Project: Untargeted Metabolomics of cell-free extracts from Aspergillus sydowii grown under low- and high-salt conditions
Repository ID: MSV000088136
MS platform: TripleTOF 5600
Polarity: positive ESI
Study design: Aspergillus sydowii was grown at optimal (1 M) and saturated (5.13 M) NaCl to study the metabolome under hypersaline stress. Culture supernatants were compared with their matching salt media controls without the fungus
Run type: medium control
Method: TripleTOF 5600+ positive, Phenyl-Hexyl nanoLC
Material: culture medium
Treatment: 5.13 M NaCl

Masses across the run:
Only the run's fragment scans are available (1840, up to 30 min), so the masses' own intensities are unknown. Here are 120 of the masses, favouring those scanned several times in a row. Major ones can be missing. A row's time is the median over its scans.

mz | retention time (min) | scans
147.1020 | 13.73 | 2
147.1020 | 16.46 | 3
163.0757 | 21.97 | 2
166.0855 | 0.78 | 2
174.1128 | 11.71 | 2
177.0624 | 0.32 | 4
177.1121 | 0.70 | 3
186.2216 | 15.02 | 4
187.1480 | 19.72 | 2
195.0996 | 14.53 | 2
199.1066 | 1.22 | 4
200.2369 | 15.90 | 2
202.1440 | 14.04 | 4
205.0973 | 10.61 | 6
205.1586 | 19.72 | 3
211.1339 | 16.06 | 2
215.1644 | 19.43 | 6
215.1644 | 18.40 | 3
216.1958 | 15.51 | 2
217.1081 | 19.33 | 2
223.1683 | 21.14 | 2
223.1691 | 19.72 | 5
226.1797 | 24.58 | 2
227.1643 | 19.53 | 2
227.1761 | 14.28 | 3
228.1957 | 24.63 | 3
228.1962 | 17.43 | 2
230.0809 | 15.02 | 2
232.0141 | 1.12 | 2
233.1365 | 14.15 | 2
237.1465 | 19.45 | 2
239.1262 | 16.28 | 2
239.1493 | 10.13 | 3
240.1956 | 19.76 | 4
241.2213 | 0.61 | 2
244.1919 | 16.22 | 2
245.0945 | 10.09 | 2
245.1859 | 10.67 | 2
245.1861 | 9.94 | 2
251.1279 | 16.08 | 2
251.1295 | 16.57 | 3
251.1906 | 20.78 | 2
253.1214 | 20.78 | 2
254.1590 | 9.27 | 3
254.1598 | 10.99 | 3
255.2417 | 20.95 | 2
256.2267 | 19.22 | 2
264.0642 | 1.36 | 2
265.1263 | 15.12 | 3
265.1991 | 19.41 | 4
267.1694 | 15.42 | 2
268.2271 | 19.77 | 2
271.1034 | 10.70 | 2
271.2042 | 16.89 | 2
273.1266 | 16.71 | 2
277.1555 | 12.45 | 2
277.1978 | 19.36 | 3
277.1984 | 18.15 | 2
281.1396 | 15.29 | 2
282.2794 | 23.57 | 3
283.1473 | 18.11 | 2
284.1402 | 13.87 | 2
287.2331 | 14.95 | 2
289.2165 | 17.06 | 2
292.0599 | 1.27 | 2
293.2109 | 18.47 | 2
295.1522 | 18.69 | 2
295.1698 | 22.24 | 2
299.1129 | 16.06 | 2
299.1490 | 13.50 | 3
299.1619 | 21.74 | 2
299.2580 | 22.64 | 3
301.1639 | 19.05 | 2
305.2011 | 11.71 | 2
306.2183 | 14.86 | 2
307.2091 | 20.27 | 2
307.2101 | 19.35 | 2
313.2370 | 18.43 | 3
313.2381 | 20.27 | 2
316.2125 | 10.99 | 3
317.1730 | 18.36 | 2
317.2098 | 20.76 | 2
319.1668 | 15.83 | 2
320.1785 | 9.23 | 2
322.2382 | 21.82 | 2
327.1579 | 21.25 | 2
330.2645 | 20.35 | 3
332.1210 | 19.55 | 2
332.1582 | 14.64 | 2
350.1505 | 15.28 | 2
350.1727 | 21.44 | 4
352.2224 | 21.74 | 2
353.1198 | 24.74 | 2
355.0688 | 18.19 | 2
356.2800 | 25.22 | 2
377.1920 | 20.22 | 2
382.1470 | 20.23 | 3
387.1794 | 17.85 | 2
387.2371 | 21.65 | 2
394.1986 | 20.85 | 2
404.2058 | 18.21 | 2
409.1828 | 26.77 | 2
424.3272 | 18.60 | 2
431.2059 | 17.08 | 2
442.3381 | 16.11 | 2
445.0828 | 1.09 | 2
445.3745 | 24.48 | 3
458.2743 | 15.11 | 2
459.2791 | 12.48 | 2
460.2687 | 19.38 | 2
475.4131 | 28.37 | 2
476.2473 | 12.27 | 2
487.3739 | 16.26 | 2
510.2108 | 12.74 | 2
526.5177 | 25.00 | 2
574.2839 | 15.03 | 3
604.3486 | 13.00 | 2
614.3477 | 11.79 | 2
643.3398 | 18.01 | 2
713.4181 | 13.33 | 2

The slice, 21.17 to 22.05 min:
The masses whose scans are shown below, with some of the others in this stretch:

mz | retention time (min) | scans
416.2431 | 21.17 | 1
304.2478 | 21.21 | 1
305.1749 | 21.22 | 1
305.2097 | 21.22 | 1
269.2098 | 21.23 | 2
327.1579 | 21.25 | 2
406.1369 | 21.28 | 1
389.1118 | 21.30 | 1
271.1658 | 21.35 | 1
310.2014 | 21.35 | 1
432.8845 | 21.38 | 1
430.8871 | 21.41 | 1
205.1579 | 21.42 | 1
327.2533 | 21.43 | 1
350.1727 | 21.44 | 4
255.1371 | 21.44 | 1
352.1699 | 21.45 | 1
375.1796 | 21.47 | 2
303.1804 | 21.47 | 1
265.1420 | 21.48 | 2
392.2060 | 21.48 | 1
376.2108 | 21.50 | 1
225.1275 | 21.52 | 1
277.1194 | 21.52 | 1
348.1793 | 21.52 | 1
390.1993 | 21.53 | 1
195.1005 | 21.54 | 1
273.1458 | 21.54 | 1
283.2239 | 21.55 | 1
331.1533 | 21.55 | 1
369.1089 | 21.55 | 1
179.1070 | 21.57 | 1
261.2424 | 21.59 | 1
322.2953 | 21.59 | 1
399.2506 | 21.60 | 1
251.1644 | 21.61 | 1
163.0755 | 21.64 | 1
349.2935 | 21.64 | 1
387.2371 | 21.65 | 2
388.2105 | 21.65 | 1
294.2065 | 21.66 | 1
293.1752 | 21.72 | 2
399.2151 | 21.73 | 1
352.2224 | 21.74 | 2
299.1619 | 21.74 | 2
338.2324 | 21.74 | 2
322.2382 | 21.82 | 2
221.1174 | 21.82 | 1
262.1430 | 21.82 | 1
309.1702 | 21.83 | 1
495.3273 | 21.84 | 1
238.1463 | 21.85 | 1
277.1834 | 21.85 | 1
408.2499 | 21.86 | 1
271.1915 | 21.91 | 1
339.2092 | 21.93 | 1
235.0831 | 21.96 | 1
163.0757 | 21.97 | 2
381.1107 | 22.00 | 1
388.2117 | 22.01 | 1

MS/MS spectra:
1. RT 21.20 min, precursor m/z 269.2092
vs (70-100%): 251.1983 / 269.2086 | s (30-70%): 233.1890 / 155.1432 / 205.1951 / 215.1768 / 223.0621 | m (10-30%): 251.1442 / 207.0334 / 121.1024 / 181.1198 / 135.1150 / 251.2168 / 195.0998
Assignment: Mass differences fit H2O to 251.1983, 2 H2O to 233.1890, 3 H2O to 215.1768, CH2O2 + H2O to 205.1951.

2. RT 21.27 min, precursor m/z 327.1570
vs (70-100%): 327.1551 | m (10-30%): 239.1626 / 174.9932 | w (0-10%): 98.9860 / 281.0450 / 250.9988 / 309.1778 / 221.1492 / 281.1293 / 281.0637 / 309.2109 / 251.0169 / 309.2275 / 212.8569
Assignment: Best ion formula, uncertain: C18H24NaO4+. Another ion of the same compound would help confirm this.

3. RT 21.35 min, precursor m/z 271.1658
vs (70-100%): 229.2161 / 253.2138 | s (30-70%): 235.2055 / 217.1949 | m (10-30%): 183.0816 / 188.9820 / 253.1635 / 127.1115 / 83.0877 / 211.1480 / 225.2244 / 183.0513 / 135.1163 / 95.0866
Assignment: Low-mass fragments fit 95.0866 C7H11+.

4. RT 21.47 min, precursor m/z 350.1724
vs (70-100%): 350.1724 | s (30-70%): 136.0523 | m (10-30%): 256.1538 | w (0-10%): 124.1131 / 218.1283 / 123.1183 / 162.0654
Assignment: Low-mass fragments fit 124.1131 C8H14N+, 123.1183 C9H15+. Formula candidates: C17H24N3O5+ 0.20.

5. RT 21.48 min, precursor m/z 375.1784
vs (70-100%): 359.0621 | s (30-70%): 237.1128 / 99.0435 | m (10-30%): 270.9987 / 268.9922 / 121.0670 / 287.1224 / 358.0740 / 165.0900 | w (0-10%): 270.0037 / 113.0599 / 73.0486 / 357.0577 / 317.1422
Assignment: Best ion formula, uncertain: C21H27O6+. Another ion of the same compound would help confirm this. Some main peaks are unassigned, so the spectrum may be mixed.

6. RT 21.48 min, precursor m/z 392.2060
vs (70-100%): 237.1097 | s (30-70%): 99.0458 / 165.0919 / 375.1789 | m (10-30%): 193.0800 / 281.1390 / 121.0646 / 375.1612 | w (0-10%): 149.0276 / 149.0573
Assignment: C21H30NO6+; most likely C21H26O6 as [M+NH4]+. No structure assigned. Estimated probability 0.96.
Peak formulas, by exact mass: 99.0458 = C5H7O2+; 121.0646 = C8H9O+; 165.0919 = C10H13O2+; 281.1390 = C15H21O5+ loss of C6H9NO; 375.1789 = C21H27O6+ loss of NH3
Candidates for C21H26O6 [M+NH4]+, with the chance of each: O=C(CCOCCOc1ccccc1)OCCOCCOc1ccccc1 (in silico), p=15%; not listed, p=85%

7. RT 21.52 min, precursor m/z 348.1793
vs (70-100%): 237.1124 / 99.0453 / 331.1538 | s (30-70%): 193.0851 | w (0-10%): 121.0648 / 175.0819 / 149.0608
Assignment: C19H26NO5+; most likely C19H22O5 as [M+NH4]+. No structure assigned. Estimated probability 0.98.
Peak formulas, by exact mass: 99.0453 = C5H7O2+; 121.0648 = C8H9O+; 149.0608 = C9H9O2+ loss of C10H17NO3; 193.0851 = C11H13O3+ loss of C8H13NO2; 237.1124 = C13H17O4+ loss of C6H9NO; 331.1538 = C19H23O5+ loss of NH3
Candidates for C19H22O5 [M+NH4]+, with the chance of each: O=C(CCOCCOc1ccccc1)OCCOc1ccccc1 (in silico), p=19%; not listed, p=81%

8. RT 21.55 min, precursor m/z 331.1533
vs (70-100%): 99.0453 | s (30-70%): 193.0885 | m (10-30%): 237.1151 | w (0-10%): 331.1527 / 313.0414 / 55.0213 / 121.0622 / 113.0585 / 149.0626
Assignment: Elutes with scan 7, and the two masses fit one molecule, C19H22O5, as [M+NH4]+ there and [M+H]+ here. So this ion is probably C19H23O5+.
Peak formulas, by exact mass: 99.0453 = C5H7O2+; 113.0585 = C6H9O2+; 331.1527 = C19H23O5+ precursor

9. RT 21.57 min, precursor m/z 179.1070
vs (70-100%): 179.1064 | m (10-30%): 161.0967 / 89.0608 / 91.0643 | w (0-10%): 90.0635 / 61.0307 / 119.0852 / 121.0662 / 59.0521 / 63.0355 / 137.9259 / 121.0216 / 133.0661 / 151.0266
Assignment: C11H15O2+; most likely C11H14O2 as [M+H]+. No structure assigned. Estimated probability 0.92.
Peak formulas, by exact mass: 119.0852 = C9H11+ loss of C2H4O2; 121.0662 = C8H9O+ loss of C3H6O; 133.0661 = C9H9O+ loss of C2H6O; 161.0967 = C11H13O+ loss of H2O; 179.1064 = C11H15O2+ precursor

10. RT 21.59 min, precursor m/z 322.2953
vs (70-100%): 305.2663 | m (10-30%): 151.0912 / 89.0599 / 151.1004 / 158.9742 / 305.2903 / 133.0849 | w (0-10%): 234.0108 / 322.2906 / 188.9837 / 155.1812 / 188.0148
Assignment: C17H40NO4+; most likely C17H36O4 as [M+NH4]+. No structure assigned. Estimated probability 0.94. Class: Organooxygen compounds.
Peak formulas, by exact mass: 155.1812 = C11H23+; 305.2663 = C17H37O4+ loss of NH3
Candidates for C17H36O4 [M+NH4]+, with the chance of each: 2-[2-(2-undecoxyethoxy)ethoxy]ethanol, CCCCCCCCCCCOCCOCCOCCO, p=40%; 2-[2-[2-(9-methyldecoxy)ethoxy]ethoxy]ethanol, CC(C)CCCCCCCCOCCOCCOCCO, p=8%; 2-[2-[2-(8-methyldecoxy)ethoxy]ethoxy]ethanol, CCC(C)CCCCCCCOCCOCCOCCO, p=4%; not listed, p=48%

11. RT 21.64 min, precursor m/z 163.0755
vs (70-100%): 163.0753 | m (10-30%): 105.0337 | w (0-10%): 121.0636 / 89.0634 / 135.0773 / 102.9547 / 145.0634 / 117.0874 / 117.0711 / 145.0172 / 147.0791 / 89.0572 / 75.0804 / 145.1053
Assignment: C10H11O2+; most likely C10H10O2 as [M+H]+. No structure assigned. Estimated probability 0.93.
Peak formulas, by exact mass: 105.0337 = C7H5O+ loss of C3H6O; 117.0711 = C9H9+ loss of CH2O2; 121.0636 = C8H9O+ loss of C2H2O; 163.0753 = C10H11O2+ precursor
Candidates for C10H10O2 [M+H]+, with the chance of each: Benzoylacetone, CC(=O)CC(=O)c1ccccc1, p=36%; 6-methyl-1a,3a,4,6b-tetrahydroindeno[4,5-b]oxiren-5-one, CC1=C2C(C=CC3OC23)CC1=O, p=16%; 1-(7-methoxycyclohepta-1,3,4,6-tetraen-1-yl)ethanone, COC1=CC=C=CC=C1C(C)=O, p=15%; not listed, p=33%

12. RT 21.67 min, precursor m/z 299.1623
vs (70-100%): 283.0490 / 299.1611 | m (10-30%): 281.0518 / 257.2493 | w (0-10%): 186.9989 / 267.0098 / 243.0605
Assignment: Ion formula C17H24NaO3+; adduct and structure open. Another ion of the same compound would help confirm this. Some main peaks are unassigned, so the spectrum may be mixed.

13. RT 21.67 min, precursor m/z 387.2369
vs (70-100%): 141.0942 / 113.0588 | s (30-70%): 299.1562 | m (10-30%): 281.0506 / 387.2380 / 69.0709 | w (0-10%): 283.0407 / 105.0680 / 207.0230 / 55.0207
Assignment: Best ion formula, uncertain: C20H35O7+. Another ion of the same compound would help confirm this. Some main peaks are unassigned, so the spectrum may be mixed.

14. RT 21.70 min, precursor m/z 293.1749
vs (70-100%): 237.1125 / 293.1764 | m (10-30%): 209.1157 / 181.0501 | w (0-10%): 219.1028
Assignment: C17H25O4+; most likely C17H24O4 as [M+H]+. No structure assigned. This scan alone may not settle the call. Estimated probability 0.77.
Peak formulas, by exact mass: 181.0501 = C9H9O4+ loss of C8H16; 209.1157 = C12H17O3+ loss of C5H8O; 219.1028 = C13H15O3+ loss of C4H10O; 237.1125 = C13H17O4+ loss of C4H8; 293.1764 = C17H25O4+ precursor

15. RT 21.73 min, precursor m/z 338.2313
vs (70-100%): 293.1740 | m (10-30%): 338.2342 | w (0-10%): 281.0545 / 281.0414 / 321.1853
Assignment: Best ion formula, uncertain: C19H32NO4+. This scan alone may not settle the call. Estimated probability 0.72.
Peak formulas, by exact mass: 293.1740 = C17H25O4+ loss of C2H7N; 338.2342 = C19H32NO4+ precursor

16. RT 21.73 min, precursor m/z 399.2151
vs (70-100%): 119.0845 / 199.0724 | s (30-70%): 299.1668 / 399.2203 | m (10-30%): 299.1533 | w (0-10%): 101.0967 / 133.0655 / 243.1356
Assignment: No annotation.

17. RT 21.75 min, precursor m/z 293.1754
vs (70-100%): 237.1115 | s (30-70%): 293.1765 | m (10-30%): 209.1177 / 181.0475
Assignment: C17H25O4+; most likely C17H24O4 as [M+H]+. No structure assigned. Estimated probability 0.81.
Peak formulas, by exact mass: 209.1177 = C12H17O3+ loss of C5H8O; 237.1115 = C13H17O4+ loss of C4H8; 293.1765 = C17H25O4+ precursor

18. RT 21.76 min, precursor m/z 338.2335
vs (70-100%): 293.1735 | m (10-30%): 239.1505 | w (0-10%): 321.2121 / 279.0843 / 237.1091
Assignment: Formula candidates: C19H32NO4+ 0.47.

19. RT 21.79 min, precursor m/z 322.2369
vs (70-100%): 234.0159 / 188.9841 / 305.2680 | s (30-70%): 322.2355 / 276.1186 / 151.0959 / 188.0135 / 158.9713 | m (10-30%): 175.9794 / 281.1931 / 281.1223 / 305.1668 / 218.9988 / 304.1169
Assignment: Best ion formula, uncertain: C19H32NO3+. This scan alone may not settle the call. Some main peaks are unassigned, so the spectrum may be mixed.

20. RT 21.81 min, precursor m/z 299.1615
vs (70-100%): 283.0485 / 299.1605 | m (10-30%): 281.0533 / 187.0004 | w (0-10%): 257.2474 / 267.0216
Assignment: Best ion formula, uncertain: C17H24NaO3+. Another ion of the same compound would help confirm this. Some main peaks are unassigned, so the spectrum may be mixed.

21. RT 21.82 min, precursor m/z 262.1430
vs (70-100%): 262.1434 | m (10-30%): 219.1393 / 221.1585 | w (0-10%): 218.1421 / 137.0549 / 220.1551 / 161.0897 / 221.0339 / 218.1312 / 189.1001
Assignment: Best ion formula, uncertain: C15H20NO3+. Estimated probability 0.61.
Peak formulas, by exact mass: 219.1393 = C14H19O2+ loss of HNCO; 262.1434 = C15H20NO3+ precursor

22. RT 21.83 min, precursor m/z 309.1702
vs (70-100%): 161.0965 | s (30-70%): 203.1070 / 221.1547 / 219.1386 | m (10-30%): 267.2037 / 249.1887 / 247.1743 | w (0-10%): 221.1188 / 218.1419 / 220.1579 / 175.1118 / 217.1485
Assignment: Formula candidates: C18H21N4O+ 0.55; C17H25O5+ 0.44. If right, neutral C18H20N4O, [M+H]+. Under C18H21N4O+: fragment formulas: 175.1118 C12H15O+, 161.0965 C11H13O+.

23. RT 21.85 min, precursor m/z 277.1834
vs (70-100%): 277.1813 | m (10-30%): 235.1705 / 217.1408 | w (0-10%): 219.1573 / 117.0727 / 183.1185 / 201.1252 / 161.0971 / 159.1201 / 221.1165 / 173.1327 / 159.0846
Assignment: Best ion formula, uncertain: C17H25O3+.

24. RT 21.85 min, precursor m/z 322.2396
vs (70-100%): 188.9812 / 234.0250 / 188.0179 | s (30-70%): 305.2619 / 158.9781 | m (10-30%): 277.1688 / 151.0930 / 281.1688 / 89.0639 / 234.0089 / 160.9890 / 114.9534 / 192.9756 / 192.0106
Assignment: Best ion formula, uncertain: C19H32NO3+. This scan alone may not settle the call. Some main peaks are unassigned, so the spectrum may be mixed.

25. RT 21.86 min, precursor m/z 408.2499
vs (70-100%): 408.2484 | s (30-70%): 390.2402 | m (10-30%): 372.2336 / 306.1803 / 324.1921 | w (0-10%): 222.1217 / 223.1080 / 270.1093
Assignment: Best ion formula, uncertain: C21H34N3O5+. Estimated probability 0.83.
Peak formulas, by exact mass: 223.1080 = C11H15N2O3+ loss of C10H19NO2; 270.1093 = C11H16N3O5+ loss of C10H18; 306.1803 = C16H24N3O3+ loss of C5H10O2; 324.1921 = C16H26N3O4+ loss of C5H8O; 390.2402 = C21H32N3O4+ loss of H2O; 408.2484 = C21H34N3O5+ precursor

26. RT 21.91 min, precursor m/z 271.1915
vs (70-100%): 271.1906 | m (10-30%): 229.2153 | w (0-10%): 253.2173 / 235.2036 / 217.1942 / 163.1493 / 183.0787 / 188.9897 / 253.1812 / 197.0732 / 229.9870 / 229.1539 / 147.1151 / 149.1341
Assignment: Low-mass fragments fit 163.1493 C12H19+, 149.1341 C11H17+.

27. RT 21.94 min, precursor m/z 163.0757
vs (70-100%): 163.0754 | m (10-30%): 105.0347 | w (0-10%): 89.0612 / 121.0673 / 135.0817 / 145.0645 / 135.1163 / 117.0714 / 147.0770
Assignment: Ion formula C10H11O2+; adduct and structure open. Estimated probability 1.00.
Peak formulas, by exact mass: 105.0347 = C7H5O+ loss of C3H6O; 117.0714 = C9H9+ loss of CH2O2; 135.0817 = C9H11O+ loss of CO; 145.0645 = C10H9O+ loss of H2O; 163.0754 = C10H11O2+ precursor
Candidates for C10H10O2 [M+H]+, with the chance of each: Benzoylacetone, CC(=O)CC(=O)c1ccccc1, p=48%; Allyl benzoate, C=CCOC(=O)c1ccccc1, p=10%; not listed, p=42%

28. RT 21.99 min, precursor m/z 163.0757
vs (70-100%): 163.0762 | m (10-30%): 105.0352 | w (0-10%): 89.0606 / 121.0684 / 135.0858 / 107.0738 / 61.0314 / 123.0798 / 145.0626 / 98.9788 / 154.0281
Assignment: C10H11O2+; most likely C10H10O2 as [M+H]+. No structure assigned. This scan alone may not settle the call. Estimated probability 0.86.
Peak formulas, by exact mass: 105.0352 = C7H5O+ loss of C3H6O; 163.0762 = C10H11O2+ precursor
Candidates for C10H10O2 [M+H]+, with the chance of each: Benzoylacetone, CC(=O)CC(=O)c1ccccc1, p=29%; 3-methyl-2,4-benzodioxepine, CC1OC=c2ccccc2=CO1, p=10%; 3-hydroxy-1-phenylbut-3-en-1-one, C=C(O)CC(=O)c1ccccc1, p=7%; not listed, p=54%

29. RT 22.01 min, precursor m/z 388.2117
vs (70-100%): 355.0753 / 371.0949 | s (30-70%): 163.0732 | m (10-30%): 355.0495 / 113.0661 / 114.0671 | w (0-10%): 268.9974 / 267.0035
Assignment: Likely siloxane background ion. This scan alone may not settle the call. Estimated probability 0.91.

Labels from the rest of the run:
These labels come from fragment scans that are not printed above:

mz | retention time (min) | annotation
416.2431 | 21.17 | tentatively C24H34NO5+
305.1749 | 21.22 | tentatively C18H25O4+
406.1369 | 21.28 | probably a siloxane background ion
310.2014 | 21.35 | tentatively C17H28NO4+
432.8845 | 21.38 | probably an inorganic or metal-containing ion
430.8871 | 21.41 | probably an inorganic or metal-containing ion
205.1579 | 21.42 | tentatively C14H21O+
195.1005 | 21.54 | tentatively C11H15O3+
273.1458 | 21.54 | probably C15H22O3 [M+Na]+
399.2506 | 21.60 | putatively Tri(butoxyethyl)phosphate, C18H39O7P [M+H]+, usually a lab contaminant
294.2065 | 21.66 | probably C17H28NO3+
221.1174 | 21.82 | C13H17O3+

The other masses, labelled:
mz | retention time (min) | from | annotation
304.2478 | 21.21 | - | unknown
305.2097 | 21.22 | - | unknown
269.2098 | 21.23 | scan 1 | unknown
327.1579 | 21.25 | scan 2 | tentatively C18H24NaO4+
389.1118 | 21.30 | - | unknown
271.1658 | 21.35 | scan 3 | unknown
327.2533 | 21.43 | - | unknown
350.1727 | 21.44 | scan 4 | unknown
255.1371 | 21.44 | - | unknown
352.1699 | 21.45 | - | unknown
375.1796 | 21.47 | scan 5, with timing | probably [M+H]+ of the molecule that gives 392.2060 (C21H26O6)
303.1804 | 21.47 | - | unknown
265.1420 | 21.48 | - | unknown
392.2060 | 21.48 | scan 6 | probably C21H26O6 [M+NH4]+
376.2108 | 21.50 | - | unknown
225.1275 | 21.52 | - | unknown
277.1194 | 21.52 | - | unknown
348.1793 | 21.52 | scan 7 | probably C19H22O5 [M+NH4]+
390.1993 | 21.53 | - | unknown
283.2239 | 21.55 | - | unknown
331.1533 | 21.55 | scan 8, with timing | probably [M+H]+ of the molecule that gives 348.1793 (C19H22O5)
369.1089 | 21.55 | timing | probably [M+K]+ of the molecule that gives 348.1793 (C19H22O5)
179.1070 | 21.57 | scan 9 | probably C11H14O2 [M+H]+
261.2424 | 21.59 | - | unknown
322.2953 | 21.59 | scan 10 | probably C17H36O4 [M+NH4]+
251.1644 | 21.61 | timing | probably [M+H]+ of the molecule that gives 273.1458 (C15H22O3)
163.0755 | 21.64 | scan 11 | probably C10H10O2 [M+H]+
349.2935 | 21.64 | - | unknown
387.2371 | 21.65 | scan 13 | tentatively C20H35O7+ (the spectrum may be mixed)
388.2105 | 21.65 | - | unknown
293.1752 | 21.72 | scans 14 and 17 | probably C17H24O4 [M+H]+
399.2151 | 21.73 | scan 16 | unknown
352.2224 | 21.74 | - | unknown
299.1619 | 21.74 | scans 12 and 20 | probably C17H24NaO3+ (the spectrum may be mixed)
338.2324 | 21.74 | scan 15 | tentatively C19H32NO4+
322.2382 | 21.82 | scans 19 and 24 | tentatively C19H32NO3+ (the spectrum may be mixed)
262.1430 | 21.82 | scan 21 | tentatively C15H20NO3+
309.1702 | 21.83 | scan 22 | unknown
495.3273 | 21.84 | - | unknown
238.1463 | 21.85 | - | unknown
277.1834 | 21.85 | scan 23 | tentatively C17H25O3+
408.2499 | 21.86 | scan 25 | tentatively C21H34N3O5+
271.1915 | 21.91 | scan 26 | unknown
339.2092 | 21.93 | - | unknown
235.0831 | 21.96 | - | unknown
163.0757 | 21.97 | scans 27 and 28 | probably C10H10O2 [M+H]+
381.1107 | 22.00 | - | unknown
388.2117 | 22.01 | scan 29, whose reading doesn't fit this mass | unknown

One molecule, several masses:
- At 21.48 min, 2 masses probably come from one molecule, C21H26O6: 392.2060 [M+NH4]+ and 375.1796 [M+H]+.
- At 21.52 min, 3 masses probably come from one molecule, C19H22O5: 348.1793 [M+NH4]+, 331.1533 [M+H]+ and 369.1089 [M+K]+.
- At 21.54 min, 2 masses probably come from one molecule, C15H22O3: 273.1458 [M+Na]+ and 251.1644 [M+H]+.